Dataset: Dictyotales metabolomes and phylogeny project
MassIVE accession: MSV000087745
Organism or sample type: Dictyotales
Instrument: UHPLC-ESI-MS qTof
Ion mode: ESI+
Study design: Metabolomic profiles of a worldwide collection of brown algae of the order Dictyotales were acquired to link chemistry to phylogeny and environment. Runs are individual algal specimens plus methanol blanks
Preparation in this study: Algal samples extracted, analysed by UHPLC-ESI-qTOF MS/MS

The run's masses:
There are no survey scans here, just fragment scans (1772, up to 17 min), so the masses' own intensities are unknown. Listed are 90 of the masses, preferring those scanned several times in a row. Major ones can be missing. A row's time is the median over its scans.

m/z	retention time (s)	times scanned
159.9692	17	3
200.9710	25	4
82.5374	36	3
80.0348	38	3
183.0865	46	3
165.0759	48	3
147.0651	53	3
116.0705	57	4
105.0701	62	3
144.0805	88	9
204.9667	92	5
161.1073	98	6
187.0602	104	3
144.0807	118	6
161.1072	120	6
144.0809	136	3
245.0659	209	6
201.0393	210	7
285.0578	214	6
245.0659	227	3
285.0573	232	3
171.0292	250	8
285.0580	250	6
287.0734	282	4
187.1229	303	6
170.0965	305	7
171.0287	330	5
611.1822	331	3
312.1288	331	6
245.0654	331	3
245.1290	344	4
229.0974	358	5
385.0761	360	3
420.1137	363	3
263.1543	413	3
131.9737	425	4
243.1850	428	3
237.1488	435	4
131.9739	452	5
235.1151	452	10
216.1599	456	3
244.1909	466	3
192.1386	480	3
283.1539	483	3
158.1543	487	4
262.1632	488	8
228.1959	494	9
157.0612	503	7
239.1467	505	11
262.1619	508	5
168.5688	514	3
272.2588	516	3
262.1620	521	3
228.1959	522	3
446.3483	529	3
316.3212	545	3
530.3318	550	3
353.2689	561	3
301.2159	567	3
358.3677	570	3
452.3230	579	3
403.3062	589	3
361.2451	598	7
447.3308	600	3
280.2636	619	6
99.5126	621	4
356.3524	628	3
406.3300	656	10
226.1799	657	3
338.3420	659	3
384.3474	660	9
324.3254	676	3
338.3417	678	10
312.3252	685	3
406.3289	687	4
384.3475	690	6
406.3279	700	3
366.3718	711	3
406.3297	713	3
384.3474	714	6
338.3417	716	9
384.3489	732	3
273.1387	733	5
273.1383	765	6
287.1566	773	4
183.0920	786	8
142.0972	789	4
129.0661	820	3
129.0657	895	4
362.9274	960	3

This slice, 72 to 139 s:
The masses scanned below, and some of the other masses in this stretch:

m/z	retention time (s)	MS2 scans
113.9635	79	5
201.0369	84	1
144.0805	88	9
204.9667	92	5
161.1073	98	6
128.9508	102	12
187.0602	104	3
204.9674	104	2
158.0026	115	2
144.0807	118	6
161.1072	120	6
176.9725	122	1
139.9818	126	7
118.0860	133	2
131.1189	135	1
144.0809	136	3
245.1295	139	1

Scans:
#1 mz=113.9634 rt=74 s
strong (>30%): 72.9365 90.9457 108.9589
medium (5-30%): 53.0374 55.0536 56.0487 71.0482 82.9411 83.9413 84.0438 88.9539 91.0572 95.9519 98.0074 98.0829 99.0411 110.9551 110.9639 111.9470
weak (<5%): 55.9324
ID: Likely inorganic or metal-containing ion. Confidence 0.80.

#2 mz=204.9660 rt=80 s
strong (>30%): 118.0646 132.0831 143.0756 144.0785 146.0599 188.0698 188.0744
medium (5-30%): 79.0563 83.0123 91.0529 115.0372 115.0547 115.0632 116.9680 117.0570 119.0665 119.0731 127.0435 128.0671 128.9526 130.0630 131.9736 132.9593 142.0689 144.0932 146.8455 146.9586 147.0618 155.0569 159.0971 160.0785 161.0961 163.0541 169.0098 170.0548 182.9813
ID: No formula scored well. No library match.

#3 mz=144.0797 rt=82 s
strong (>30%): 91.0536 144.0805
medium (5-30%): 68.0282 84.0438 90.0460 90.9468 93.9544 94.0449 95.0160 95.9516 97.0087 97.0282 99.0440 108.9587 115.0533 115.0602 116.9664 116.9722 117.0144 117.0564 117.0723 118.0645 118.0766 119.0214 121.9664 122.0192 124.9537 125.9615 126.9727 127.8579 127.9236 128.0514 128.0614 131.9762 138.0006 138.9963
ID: Best ion formula, uncertain: C10H10N+. This scan alone may not settle the call. Some main peaks are unassigned, so the spectrum may be mixed.

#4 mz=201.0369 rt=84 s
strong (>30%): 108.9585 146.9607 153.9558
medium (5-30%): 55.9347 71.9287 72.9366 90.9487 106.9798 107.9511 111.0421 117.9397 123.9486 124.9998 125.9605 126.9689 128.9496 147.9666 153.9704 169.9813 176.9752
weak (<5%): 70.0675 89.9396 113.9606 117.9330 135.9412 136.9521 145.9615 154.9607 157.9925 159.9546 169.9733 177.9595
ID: Likely inorganic or metal-containing ion. Confidence 0.80.

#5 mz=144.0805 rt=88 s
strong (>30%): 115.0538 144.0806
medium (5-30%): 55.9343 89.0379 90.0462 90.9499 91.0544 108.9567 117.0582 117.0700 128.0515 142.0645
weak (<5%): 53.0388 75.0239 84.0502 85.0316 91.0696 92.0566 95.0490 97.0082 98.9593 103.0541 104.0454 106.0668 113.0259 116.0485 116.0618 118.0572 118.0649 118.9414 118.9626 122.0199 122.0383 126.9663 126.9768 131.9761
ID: Composition C10H10N+; not identified further. Confidence 1.00. Class: Indoles and derivatives.

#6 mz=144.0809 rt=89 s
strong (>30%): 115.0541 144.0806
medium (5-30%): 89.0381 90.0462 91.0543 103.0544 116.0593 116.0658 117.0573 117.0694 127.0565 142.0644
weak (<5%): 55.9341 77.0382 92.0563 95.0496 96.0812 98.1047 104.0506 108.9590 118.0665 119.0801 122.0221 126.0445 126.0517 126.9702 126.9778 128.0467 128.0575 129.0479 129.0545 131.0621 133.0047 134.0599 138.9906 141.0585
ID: Composition C10H10N+; not identified further. Confidence 1.00.

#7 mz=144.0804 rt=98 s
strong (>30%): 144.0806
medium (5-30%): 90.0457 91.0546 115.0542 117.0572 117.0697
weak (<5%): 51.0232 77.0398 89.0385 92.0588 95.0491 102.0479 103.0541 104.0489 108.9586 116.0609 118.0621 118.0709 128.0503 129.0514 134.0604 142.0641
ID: Composition C10H10N+; not identified further. Confidence 1.00. Class: Indoles and derivatives.

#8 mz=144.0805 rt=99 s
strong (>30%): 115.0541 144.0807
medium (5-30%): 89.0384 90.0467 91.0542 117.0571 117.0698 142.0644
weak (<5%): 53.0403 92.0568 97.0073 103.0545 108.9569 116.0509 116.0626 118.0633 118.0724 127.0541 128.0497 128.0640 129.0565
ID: Composition C10H10N+; not identified further. Confidence 1.00.

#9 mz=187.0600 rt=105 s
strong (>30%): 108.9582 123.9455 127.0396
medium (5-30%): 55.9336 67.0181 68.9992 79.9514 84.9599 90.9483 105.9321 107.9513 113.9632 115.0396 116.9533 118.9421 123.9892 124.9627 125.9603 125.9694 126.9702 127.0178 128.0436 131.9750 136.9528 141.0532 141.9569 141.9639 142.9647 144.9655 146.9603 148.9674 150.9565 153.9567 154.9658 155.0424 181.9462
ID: Neutral losses: C2H4O2 to 127.0396. Best ion formula, uncertain: C8H11O5+. Some main peaks are unassigned, so the spectrum may be mixed.

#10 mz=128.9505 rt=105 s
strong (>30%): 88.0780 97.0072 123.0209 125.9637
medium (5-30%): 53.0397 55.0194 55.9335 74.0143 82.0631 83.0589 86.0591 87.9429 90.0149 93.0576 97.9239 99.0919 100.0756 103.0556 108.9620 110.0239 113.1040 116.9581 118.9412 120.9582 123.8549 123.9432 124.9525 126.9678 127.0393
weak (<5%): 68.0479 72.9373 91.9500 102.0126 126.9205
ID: Best ion formula, uncertain: C2H3Cl2O2+. Some main peaks are unassigned, so the spectrum may be mixed.

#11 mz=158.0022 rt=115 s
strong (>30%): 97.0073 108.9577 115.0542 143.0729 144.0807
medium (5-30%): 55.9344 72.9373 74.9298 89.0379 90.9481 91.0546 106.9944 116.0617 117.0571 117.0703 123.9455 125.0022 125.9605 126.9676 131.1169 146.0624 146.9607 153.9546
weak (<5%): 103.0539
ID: No formula scored well. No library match.

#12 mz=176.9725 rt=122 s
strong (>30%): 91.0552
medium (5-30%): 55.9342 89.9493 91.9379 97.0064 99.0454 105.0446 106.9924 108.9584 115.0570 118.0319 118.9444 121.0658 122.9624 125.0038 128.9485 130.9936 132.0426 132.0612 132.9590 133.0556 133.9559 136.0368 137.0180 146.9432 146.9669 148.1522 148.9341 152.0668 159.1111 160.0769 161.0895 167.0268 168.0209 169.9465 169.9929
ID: Neutral losses: HPO3 to 97.0064. No formula scored well. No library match.

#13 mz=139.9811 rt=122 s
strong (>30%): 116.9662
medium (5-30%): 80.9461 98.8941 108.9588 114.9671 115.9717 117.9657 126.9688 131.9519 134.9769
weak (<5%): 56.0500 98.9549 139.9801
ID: Likely inorganic or metal-containing ion. Confidence 0.65.

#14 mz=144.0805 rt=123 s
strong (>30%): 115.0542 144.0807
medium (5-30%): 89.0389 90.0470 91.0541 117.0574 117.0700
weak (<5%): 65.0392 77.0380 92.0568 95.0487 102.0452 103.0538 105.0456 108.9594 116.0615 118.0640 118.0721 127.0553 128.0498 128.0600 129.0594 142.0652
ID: Composition C10H10N+; not identified further. Confidence 1.00. Class: Indoles and derivatives.

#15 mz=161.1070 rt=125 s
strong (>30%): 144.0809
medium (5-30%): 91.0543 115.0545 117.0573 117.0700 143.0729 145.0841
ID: Neutral losses: NH3 to 144.0809. [M+H]+ of C10H12N2, probably Tryptamine, NCCc1c[nH]c2ccccc12. Confidence 0.82. Class: Indoles and derivatives.
Chance of each structure for C10H12N2 [M+H]+: Tryptamine, NCCc1c[nH]c2ccccc12 82%; not listed 18%

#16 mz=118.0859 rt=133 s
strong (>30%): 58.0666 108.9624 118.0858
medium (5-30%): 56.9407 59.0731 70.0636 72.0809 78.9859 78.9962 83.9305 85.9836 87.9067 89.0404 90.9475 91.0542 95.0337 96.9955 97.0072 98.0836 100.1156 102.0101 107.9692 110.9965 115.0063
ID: Neutral losses: CH2O2 to 72.0809. Composition C5H12NO2+; not identified further. Some main peaks are unassigned, so the spectrum may be mixed.

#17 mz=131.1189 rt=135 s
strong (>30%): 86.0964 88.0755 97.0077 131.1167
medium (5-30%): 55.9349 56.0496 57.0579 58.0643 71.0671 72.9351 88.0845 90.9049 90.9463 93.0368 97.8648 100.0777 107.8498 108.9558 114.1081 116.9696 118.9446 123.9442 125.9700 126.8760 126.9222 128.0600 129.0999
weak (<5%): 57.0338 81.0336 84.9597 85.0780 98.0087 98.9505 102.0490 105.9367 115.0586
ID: Small ions: 88.0755 C4H10NO+, 86.0964 C5H12N+, 58.0643 C3H8N+, 56.0496 C3H6N+. Possible markers: 86.0964 (leucine or isoleucine immonium). No formula scored well. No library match.

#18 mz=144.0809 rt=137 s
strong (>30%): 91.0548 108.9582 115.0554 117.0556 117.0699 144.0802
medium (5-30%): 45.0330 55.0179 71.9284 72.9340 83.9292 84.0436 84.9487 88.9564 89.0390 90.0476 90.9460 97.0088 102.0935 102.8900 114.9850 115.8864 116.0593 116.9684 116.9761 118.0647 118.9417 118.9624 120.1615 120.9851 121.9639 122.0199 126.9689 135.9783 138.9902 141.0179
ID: Neutral losses: HCN to 117.0699. Best ion formula, uncertain: C10H10N+. This scan alone may not settle the call. Some main peaks are unassigned, so the spectrum may be mixed.

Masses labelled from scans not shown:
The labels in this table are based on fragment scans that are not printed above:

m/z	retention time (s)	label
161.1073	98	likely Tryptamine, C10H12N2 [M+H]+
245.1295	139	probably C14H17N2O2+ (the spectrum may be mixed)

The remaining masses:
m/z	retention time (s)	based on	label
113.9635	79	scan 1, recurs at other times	probably an inorganic or metal-containing ion (perhaps background, or a peak's tail)
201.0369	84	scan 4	probably an inorganic or metal-containing ion
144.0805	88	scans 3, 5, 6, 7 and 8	tentatively C10H10N+ (the spectrum may be mixed)
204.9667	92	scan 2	not assigned
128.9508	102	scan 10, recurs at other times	tentatively C2H3Cl2O2+ (the spectrum may be mixed) (perhaps background, or a peak's tail)
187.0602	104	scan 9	tentatively C8H11O5+ (the spectrum may be mixed)
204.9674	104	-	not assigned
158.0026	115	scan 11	not assigned
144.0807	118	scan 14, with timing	probably [M+H-NH3]+ of the molecule that gives 161.1072 (likely Tryptamine)
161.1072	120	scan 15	likely Tryptamine, C10H12N2 [M+H]+
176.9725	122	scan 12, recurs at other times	not assigned (perhaps background, or a peak's tail)
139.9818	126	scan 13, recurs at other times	probably an inorganic or metal-containing ion (perhaps background, or a peak's tail)
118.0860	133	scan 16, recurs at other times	probably C5H12NO2+ (the spectrum may be mixed) (perhaps background, or a peak's tail)
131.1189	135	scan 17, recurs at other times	not assigned (perhaps background, or a peak's tail)
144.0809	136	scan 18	tentatively C10H10N+ (the spectrum may be mixed)

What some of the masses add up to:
- At 120 s, 2 masses probably come from one molecule, likely Tryptamine (C10H12N2): 161.1072 [M+H]+ and 144.0807 [M+H-NH3]+.